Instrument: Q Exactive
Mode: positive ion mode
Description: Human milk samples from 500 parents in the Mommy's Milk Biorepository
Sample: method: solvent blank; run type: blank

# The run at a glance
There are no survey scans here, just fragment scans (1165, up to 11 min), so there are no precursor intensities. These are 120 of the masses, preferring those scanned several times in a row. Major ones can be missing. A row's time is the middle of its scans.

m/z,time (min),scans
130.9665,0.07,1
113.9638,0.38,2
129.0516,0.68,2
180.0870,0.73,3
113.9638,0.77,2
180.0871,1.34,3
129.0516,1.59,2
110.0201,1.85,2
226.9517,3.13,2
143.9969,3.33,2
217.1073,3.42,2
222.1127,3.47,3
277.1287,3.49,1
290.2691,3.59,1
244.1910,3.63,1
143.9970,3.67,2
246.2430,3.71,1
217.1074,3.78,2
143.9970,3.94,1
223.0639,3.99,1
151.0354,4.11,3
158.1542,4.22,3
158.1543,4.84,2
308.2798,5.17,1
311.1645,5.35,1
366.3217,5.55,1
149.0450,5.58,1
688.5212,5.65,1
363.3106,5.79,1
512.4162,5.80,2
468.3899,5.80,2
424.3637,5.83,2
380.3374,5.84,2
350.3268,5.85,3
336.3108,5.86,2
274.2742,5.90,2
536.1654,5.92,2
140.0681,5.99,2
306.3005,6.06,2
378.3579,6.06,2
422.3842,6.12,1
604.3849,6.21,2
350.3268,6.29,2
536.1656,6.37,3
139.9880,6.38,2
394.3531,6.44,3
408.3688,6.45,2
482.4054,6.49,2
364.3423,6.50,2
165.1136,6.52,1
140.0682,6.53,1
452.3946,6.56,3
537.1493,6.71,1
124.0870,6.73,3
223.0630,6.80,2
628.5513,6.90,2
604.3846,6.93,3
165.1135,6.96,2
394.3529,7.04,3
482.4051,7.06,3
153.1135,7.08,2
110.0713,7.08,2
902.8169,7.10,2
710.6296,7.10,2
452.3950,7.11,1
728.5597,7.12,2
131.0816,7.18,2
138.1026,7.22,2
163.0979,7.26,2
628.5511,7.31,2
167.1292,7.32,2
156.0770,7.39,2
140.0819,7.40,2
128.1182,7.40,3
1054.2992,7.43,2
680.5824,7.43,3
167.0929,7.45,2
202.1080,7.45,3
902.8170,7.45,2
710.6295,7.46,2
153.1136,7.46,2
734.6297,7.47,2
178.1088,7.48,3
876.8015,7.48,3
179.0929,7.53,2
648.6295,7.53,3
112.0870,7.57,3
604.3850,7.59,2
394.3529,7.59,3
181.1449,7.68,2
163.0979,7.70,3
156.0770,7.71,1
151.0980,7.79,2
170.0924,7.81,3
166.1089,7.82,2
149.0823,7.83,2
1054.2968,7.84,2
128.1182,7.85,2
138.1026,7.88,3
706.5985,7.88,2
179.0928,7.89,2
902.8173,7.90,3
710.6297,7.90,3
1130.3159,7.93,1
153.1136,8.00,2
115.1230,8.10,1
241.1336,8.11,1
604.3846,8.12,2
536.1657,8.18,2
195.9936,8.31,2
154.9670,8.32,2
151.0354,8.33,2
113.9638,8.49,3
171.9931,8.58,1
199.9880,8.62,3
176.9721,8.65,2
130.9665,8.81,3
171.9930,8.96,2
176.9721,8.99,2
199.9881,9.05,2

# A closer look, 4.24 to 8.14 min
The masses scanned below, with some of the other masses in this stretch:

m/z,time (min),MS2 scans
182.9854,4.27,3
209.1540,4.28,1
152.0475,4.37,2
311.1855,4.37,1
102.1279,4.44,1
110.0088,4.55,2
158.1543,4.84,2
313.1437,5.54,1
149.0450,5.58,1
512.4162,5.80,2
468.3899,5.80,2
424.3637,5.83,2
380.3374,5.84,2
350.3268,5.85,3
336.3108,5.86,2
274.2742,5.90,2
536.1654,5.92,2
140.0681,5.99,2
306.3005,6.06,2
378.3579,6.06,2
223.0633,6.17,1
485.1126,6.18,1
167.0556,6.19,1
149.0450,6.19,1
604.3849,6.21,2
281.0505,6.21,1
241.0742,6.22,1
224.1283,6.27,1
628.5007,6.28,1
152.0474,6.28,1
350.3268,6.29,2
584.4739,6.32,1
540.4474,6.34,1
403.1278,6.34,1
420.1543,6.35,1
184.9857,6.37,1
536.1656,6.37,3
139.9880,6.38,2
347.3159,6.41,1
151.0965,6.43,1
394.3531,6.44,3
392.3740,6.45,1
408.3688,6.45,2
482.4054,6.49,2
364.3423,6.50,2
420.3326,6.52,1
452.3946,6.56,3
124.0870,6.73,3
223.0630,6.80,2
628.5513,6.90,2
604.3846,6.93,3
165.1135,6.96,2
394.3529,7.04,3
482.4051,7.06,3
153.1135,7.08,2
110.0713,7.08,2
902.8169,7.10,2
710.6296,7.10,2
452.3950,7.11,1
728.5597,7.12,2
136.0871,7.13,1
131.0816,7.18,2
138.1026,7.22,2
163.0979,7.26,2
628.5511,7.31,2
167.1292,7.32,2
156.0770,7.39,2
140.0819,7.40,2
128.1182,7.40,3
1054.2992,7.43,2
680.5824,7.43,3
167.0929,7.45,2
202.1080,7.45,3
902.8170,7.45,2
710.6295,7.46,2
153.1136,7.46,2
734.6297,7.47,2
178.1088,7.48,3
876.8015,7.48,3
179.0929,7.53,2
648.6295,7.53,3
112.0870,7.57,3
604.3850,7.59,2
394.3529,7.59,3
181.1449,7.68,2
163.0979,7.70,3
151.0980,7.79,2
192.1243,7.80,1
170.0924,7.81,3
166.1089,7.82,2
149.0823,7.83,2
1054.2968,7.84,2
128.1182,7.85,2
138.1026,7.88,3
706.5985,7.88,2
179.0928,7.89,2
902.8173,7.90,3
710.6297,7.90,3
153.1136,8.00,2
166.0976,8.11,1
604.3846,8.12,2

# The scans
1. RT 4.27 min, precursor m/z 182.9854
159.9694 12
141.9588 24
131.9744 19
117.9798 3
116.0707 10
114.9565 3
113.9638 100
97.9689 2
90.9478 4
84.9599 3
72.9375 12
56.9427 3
Likely inorganic or metal-containing ion. Confidence 0.80.

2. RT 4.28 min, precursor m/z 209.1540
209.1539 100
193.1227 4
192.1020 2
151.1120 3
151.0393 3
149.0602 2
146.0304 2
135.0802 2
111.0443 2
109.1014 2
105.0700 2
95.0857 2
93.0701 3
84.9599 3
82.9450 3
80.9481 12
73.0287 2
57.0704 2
Fragment formulas: 193.1227 C12H17O2+, 151.1120 C10H15O+, 109.1014 C8H13+, 93.0701 C7H9+, 73.0287 C3H5O2+, 57.0704 C4H9+. Likely formula C13H20O2 ([M+H]+, ion C13H21O2+).

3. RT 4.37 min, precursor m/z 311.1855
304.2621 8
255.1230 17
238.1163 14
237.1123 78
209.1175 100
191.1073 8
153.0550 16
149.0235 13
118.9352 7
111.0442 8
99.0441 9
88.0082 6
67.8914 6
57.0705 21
Mass differences fit C4H8 to 255.1230. Fragments: 255.1230 C13H19O5+, 237.1123 C13H17O4+, 209.1175 C12H17O3+, 153.0550 C8H9O3+, 149.0235 C8H5O3+, 57.0705 C4H9+. Likely formula C17H26O5 ([M+H]+, ion C17H27O5+). Confidence 0.80.

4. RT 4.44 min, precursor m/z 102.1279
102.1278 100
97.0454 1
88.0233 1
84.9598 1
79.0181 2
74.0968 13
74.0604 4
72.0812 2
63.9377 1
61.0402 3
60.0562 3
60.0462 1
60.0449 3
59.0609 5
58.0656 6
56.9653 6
Mass differences fit C2H4 to 74.0968. Likely formula C6H15N ([M+H]+, ion C6H16N+).

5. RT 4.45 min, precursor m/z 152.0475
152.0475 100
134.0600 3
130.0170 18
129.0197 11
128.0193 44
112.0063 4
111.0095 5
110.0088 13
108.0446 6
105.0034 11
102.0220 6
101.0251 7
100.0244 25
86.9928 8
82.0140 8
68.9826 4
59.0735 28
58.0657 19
Tentative composition C6H11KNO+. Another ion of the same compound would help confirm this.

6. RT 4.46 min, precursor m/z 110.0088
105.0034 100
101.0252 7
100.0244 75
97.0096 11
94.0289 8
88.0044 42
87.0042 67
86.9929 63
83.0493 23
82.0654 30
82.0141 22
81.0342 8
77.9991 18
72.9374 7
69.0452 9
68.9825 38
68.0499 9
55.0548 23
Probably not a sample metabolite as such: magnesium adduct ion, MgC3H4NO2+. Confidence 0.96.

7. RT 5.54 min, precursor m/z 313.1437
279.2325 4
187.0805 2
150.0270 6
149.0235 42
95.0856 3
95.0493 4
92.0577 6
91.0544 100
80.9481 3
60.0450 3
Fragments: 149.0235 C8H5O3+, 91.0544 C7H7+. [M+H]+ of C19H20O4: Benzyl butyl phthalate, CCCCOC(=O)c1ccccc1C(=O)OCc1ccccc1, or an isomer much like it. Confidence 0.92. Class: Benzene and substituted derivatives.

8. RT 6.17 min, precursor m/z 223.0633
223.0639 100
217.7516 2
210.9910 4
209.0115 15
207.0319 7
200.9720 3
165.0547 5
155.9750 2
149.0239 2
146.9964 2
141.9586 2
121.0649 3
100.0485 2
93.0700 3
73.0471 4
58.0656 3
Fragments with one fitting formula: 121.0649 C8H9O+, 93.0700 C7H9+, 58.0656 C3H8N+. Formula: undetermined. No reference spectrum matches.

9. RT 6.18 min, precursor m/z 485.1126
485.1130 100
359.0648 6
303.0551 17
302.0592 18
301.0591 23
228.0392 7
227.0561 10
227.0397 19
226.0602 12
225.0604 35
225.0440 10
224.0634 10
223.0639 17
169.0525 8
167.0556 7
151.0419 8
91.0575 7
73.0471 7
Likely siloxane background ion. Confidence 0.90.

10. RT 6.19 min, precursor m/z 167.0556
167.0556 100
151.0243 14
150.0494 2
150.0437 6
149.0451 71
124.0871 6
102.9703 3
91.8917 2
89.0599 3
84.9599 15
Mass differences fit H2O to 149.0451. Tentative composition C5H11O6+. Possibly formed in the source. Confidence 0.59.

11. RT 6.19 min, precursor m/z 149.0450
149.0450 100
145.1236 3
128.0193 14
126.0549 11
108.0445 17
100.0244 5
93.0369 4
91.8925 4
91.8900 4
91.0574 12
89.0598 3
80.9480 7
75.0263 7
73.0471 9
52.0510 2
Fragments with one fitting formula: 126.0549 C6H8NO2+, 89.0598 C4H9O2+. Often a marker: 89.0598 (polyethylene glycol unit); isomers are possible. Formula: undetermined. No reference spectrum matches.

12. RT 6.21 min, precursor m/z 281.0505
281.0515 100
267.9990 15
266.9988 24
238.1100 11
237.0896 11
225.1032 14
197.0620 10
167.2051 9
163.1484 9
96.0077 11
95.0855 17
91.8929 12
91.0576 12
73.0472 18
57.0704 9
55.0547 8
Likely siloxane background ion. A better scan would help confirm this. Confidence 0.93.

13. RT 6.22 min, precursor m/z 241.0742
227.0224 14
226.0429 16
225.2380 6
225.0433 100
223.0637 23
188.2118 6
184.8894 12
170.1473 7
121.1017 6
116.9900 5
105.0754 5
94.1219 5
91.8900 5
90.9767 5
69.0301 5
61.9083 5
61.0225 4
Likely siloxane background ion. Confidence 0.95.

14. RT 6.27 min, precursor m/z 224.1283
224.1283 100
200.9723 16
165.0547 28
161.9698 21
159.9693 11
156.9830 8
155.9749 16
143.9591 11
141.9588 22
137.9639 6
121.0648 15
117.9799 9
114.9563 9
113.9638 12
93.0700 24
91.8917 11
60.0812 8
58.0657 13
Mass differences fit C3H9N to 165.0547. Peaks explained: 165.0547 C9H9O3+, 93.0700 C7H9+. Tentative composition C12H18NO3+.

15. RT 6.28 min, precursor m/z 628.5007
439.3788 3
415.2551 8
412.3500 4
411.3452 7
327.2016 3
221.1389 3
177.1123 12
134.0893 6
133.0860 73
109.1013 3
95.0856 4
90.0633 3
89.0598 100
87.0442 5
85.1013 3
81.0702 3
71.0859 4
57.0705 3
Assigned ions: 177.1123 C8H17O4+, 133.0860 C6H13O3+, 89.0598 C4H9O2+. [M+NH4]+ of C32H66O10; a weak lead is CCCCCCCCCCCCCCOCCOCCOCCOCCOCCOCCOCCOCCOCCO or something close to it. Confidence 0.64. Class: Organooxygen compounds.

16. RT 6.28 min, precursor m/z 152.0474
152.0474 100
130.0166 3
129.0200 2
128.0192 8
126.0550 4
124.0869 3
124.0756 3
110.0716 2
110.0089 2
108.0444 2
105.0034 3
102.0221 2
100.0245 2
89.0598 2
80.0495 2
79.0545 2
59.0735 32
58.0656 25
Likely formula C6H11NO ([M+K]+, ion C6H11KNO+). Another ion of the same compound would help confirm this. Confidence 0.78.

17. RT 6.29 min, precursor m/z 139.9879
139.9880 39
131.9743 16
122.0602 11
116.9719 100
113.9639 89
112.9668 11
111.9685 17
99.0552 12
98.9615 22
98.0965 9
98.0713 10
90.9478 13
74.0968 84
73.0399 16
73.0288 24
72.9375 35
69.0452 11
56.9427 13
Likely inorganic or metal-containing ion. A better scan would help confirm this. Confidence 0.78.

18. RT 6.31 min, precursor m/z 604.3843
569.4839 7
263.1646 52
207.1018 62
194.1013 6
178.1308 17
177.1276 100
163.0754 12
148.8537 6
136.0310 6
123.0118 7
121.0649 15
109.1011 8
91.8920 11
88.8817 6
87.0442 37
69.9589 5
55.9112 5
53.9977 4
Fragment formulas: 207.1018 C12H15O3+, 177.1276 C12H17O+. [M+NH4]+ of C34H50O8, probably Cc1cc(CCC(=O)OCCOCCOCCOC(=O)CCc2cc(C)c(O)c(C(C)(C)C)c2)cc(C(C)(C)C)c1O. Confidence 0.83. Class: Benzene and substituted derivatives.
Candidates for C34H50O8 [M+NH4]+, with the chance of each:
0.83 Cc1cc(CCC(=O)OCCOCCOCCOC(=O)CCc2cc(C)c(O)c(C(C)(C)C)c2)cc(C(C)(C)C)c1O
0.17 none of these

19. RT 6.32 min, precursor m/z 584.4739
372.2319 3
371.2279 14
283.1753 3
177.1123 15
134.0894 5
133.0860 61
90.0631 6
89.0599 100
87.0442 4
Fragment formulas: 177.1123 C8H17O4+, 133.0860 C6H13O3+, 89.0599 C4H9O2+. [M+NH4]+ of C30H62O9; a weak lead is CCCCCCCCCCCCCCOCCOCCOCCOCCOCCOCCOCCOCCO or something close to it. Confidence 0.60. Class: Organooxygen compounds.

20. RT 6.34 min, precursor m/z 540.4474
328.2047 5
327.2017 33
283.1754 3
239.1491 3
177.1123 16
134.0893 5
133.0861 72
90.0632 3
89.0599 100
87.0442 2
[M+NH4]+ of C28H58O8; a weak lead is CCCCCCCCCCCCCCOCCOCCOCCOCCOCCOCCOCCO or something close to it. Confidence 0.60. Class: Organooxygen compounds.

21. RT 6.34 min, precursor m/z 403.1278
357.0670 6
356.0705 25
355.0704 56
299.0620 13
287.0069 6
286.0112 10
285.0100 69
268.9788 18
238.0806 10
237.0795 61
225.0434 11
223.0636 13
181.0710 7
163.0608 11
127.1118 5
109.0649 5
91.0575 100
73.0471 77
Likely siloxane background ion. Confidence 0.95.

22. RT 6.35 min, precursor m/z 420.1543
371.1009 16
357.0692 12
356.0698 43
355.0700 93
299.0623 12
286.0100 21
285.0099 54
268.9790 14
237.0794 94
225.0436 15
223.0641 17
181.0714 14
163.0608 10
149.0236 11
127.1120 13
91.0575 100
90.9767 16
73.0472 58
Likely siloxane background ion. Confidence 0.95.

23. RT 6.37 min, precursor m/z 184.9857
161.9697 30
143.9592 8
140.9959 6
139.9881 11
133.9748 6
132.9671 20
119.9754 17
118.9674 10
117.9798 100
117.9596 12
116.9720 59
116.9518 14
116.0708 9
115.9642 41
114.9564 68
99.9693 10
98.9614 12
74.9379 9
Likely inorganic or metal-containing ion. Confidence 0.80.

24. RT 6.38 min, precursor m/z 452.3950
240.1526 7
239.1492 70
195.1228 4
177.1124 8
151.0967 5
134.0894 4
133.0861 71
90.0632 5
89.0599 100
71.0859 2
Fragment formulas: 239.1492 C10H23O6+, 195.1228 C8H19O5+, 151.0967 C6H15O4+. Likely CCCCCCCCCCCCCCOCCOCCOCCOCCOCCO or a close isomer (C24H50O6, [M+NH4]+). Confidence 0.75. Class: Organooxygen compounds.

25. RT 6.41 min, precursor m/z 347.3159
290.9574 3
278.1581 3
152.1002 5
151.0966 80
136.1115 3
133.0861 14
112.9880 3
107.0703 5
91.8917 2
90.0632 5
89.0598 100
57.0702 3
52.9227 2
Likely 2-[2-(2-tetradecoxyethoxy)ethoxy]ethanol, CCCCCCCCCCCCCCOCCOCCOCCO or a close isomer (C20H42O4, [M+H]+). Confidence 0.74. Class: Organooxygen compounds.

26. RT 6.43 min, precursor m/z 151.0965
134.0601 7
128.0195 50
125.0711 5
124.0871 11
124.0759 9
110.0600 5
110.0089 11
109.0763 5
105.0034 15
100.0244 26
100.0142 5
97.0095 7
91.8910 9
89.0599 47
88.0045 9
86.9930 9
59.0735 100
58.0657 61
Tentative composition C6H15O4+. Much of the strong signal is not assigned to this ion.

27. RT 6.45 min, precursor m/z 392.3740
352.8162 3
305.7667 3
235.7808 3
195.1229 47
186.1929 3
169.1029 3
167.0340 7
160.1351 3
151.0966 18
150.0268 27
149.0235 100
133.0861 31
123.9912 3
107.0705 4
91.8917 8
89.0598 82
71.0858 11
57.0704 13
Peaks explained: 151.0966 C6H15O4+, 71.0858 C5H11+, 57.0704 C4H9+. Tentative composition C22H50NO4+.

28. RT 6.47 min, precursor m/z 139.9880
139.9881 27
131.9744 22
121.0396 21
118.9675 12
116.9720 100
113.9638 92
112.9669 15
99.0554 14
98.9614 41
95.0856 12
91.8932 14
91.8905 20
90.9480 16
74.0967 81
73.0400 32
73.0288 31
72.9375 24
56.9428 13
Likely inorganic or metal-containing ion. A better scan would help confirm this. Confidence 0.78.

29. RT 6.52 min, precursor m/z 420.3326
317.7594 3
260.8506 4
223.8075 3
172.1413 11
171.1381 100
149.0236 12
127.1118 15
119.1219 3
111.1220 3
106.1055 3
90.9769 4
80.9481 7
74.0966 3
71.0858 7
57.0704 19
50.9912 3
Assigned product ions: 171.1381 C10H19O2+, 127.1118 C8H15O+, 71.0858 C5H11+, 57.0704 C4H9+. Likely formula C22H42O6 ([M+NH4]+, ion C22H46NO6+). Confidence 0.95.
Candidates for C22H42O6 [M+NH4]+, with the chance of each:
0.19 2-[2-(2-octanoyloxyethoxy)ethoxy]ethyl octanoate, CCCCCCCC(=O)OCCOCCOCCOC(=O)CCCCCCC
0.04 Triethylene glycol bis(2-ethylhexanoate), CCCCC(CC)C(=O)OCCOCCOCCOC(=O)C(CC)CCCC
0.77 none of these

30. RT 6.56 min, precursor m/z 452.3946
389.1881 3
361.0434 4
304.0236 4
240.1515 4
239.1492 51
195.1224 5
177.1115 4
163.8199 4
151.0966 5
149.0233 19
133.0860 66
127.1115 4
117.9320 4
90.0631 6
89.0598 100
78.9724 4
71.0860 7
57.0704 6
Assigned ions: 239.1492 C10H23O6+, 71.0860 C5H11+, 57.0704 C4H9+. Likely CCCCCCCCCCCCCCOCCOCCOCCOCCOCCO or a close isomer (C24H50O6, [M+NH4]+). Confidence 0.73. Class: Organooxygen compounds.

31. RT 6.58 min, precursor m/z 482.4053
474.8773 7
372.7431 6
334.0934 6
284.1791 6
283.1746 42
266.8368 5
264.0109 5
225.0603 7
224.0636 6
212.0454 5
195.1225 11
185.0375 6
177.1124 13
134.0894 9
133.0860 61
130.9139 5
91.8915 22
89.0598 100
Likely formula C25H52O7 ([M+NH4]+, ion C25H56NO7+). Confidence 0.84. Class: Organooxygen compounds. A better scan would help confirm this.
Candidates for C25H52O7 [M+NH4]+, with the chance of each:
0.22 CCCCCCCCCCCCCOCCOCCOCCOCCOCCOCCO
0.06 CCCCCCCCCCCC(C)OCCOCCOCCOCCOCCOCCO (in silico)
0.72 none of these

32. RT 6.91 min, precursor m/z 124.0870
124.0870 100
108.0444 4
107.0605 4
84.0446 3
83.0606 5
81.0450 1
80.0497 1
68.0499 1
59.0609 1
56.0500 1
Fragments: 107.0605 C6H7N2+, 83.0606 C4H7N2+, 81.0450 C4H5N2+, 80.0497 C5H6N+, 68.0499 C4H6N+, 56.0500 C3H6N+. Composition C6H10N3+; not identified further. Confidence 1.00. Class: Diazines.

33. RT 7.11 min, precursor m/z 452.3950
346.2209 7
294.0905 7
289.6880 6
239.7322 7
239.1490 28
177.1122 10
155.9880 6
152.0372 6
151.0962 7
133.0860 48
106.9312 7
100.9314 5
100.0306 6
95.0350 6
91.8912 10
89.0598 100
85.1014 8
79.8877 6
Fragments: 239.1490 C10H23O6+, 151.0962 C6H15O4+, 85.1014 C6H13+. Likely formula C24H50O6 ([M+NH4]+, ion C24H54NO6+). Confidence 0.93. Class: Organooxygen compounds.

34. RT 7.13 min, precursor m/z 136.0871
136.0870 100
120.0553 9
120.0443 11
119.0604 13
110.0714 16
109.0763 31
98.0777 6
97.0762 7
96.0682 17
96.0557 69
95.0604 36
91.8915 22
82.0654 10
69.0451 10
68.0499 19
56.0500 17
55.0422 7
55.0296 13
Assigned ions: 109.0763 C6H9N2+, 96.0557 C4H6N3+, 95.0604 C5H7N2+, 68.0499 C4H6N+. Tentative composition C7H10N3+. Confidence 0.74.

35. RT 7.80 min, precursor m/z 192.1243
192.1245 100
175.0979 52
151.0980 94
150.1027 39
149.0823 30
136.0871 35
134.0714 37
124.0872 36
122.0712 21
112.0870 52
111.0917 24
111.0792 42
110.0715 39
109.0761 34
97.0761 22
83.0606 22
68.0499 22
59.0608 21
Assigned ions: 175.0979 C9H11N4+, 151.0980 C7H11N4+, 150.1027 C8H12N3+, 134.0714 C7H8N3+, 112.0870 C5H10N3+, 110.0715 C5H8N3+. Composition C9H14N5+; not identified further. Confidence 1.00.

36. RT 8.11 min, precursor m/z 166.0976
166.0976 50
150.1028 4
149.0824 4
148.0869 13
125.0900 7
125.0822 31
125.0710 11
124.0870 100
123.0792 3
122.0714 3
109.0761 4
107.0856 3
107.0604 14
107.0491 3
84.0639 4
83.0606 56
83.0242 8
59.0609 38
Fragment formulas: 124.0870 C6H10N3+, 83.0606 C4H7N2+. Likely formula C8H11N3O ([M+H]+, ion C8H12N3O+). Confidence 0.88.
Candidates for C8H11N3O [M+H]+, with the chance of each:
0.09 N-(2,5-dimethylpyrimidin-4-yl)acetamide, CC(=O)Nc1nc(C)ncc1C (in silico)
0.04 CC(=O)Nc1cnc(C)nc1C (in silico)
0.04 CC(=O)Nc1nc(C)cnc1C (in silico)
0.83 none of these

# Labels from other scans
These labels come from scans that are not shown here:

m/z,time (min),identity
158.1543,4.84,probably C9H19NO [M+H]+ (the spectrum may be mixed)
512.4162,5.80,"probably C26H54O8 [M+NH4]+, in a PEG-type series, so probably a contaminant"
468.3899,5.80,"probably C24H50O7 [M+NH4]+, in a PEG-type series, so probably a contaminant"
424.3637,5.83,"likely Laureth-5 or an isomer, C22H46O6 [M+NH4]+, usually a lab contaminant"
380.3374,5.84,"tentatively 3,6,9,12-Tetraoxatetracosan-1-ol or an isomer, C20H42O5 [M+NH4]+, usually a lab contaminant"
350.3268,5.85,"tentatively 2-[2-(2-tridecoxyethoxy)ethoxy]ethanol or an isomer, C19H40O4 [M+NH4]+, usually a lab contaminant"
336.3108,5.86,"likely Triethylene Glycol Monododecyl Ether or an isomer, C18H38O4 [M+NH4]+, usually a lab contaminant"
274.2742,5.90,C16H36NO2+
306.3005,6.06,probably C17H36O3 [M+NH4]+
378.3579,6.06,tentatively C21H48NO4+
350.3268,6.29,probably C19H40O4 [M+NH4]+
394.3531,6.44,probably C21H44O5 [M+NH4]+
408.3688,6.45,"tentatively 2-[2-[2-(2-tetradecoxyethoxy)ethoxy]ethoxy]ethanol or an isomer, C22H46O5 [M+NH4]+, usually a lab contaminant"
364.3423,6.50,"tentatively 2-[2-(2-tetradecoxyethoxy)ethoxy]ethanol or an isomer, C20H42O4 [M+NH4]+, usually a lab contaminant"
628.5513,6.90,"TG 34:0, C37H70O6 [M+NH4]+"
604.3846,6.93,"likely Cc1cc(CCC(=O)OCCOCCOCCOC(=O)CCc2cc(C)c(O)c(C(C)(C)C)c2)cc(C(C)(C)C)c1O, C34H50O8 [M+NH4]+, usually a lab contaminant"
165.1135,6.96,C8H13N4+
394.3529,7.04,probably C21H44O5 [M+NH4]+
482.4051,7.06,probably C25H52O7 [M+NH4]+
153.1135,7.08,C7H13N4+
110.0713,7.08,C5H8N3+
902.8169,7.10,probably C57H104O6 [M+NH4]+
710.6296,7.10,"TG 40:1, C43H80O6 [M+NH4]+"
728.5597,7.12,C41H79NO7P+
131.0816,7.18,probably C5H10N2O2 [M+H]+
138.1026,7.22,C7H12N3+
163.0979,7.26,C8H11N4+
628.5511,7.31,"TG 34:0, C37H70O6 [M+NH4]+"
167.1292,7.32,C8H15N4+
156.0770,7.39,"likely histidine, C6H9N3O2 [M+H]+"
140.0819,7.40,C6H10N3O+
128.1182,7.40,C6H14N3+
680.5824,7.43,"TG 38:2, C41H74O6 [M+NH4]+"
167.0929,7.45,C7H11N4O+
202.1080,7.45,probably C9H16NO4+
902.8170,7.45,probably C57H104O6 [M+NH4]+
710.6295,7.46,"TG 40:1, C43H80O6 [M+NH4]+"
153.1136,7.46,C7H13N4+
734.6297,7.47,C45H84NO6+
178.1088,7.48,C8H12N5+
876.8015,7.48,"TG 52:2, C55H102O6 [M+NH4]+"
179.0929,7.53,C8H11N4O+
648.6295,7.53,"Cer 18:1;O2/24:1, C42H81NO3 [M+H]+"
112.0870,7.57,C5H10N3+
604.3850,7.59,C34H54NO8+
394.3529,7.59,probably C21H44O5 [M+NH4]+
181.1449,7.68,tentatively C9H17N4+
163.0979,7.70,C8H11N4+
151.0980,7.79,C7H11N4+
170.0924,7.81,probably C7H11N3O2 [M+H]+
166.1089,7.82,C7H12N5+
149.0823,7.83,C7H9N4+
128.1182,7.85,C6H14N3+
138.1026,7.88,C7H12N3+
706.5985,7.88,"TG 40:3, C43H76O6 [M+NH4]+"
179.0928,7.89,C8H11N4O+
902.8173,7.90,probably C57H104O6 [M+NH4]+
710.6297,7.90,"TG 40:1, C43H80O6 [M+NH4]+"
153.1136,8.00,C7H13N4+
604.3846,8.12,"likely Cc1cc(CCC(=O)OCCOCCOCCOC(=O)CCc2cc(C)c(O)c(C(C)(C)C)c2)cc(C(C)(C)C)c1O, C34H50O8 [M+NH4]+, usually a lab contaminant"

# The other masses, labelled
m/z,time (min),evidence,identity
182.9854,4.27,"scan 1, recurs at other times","probably an inorganic or metal-containing ion (perhaps background, or a peak's tail)"
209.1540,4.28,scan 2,probably C13H20O2 [M+H]+
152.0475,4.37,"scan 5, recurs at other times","tentatively C6H11KNO+ (perhaps background, or a peak's tail)"
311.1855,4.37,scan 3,probably C17H26O5 [M+H]+
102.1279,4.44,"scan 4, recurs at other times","probably C6H15N [M+H]+ (perhaps background, or a peak's tail)"
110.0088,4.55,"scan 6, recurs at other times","probably a magnesium adduct ion (perhaps background, or a peak's tail)"
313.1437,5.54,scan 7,"Benzyl butyl phthalate or an isomer, C19H20O4 [M+H]+, usually a lab contaminant"
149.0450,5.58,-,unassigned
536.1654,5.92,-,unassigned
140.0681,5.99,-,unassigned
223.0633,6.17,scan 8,unassigned
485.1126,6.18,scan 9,probably a siloxane background ion
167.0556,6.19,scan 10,tentatively C5H11O6+
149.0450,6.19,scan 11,unassigned
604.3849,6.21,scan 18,"likely Cc1cc(CCC(=O)OCCOCCOCCOC(=O)CCc2cc(C)c(O)c(C(C)(C)C)c2)cc(C(C)(C)C)c1O, C34H50O8 [M+NH4]+, usually a lab contaminant"
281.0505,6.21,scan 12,probably a siloxane background ion
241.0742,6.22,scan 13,probably a siloxane background ion
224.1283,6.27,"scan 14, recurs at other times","tentatively C12H18NO3+ (perhaps background, or a peak's tail)"
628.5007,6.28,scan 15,"tentatively CCCCCCCCCCCCCCOCCOCCOCCOCCOCCOCCOCCOCCOCCO or an isomer, C32H66O10 [M+NH4]+, usually a lab contaminant"
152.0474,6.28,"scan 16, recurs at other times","probably C6H11NO [M+K]+ (perhaps background, or a peak's tail)"
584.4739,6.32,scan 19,"tentatively CCCCCCCCCCCCCCOCCOCCOCCOCCOCCOCCOCCOCCO or an isomer, C30H62O9 [M+NH4]+, usually a lab contaminant"
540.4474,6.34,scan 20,"tentatively CCCCCCCCCCCCCCOCCOCCOCCOCCOCCOCCOCCO or an isomer, C28H58O8 [M+NH4]+, usually a lab contaminant"
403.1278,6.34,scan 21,probably a siloxane background ion
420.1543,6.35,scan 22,probably a siloxane background ion
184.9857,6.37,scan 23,probably an inorganic or metal-containing ion
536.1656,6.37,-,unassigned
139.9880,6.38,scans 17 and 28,probably an inorganic or metal-containing ion
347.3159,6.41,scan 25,"likely 2-[2-(2-tetradecoxyethoxy)ethoxy]ethanol or an isomer, C20H42O4 [M+H]+, usually a lab contaminant"
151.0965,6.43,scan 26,tentatively C6H15O4+ (the spectrum may be mixed)
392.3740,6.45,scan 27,tentatively C22H50NO4+
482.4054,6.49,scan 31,probably C25H52O7 [M+NH4]+
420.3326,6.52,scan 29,probably C22H42O6 [M+NH4]+
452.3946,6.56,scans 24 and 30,"likely CCCCCCCCCCCCCCOCCOCCOCCOCCOCCO or an isomer, C24H50O6 [M+NH4]+, usually a lab contaminant"
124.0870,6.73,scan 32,C6H10N3+
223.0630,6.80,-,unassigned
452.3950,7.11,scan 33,probably C24H50O6 [M+NH4]+
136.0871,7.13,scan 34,tentatively C7H10N3+
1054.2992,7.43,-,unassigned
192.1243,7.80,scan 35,C9H14N5+
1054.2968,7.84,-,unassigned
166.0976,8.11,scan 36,probably C8H11N3O [M+H]+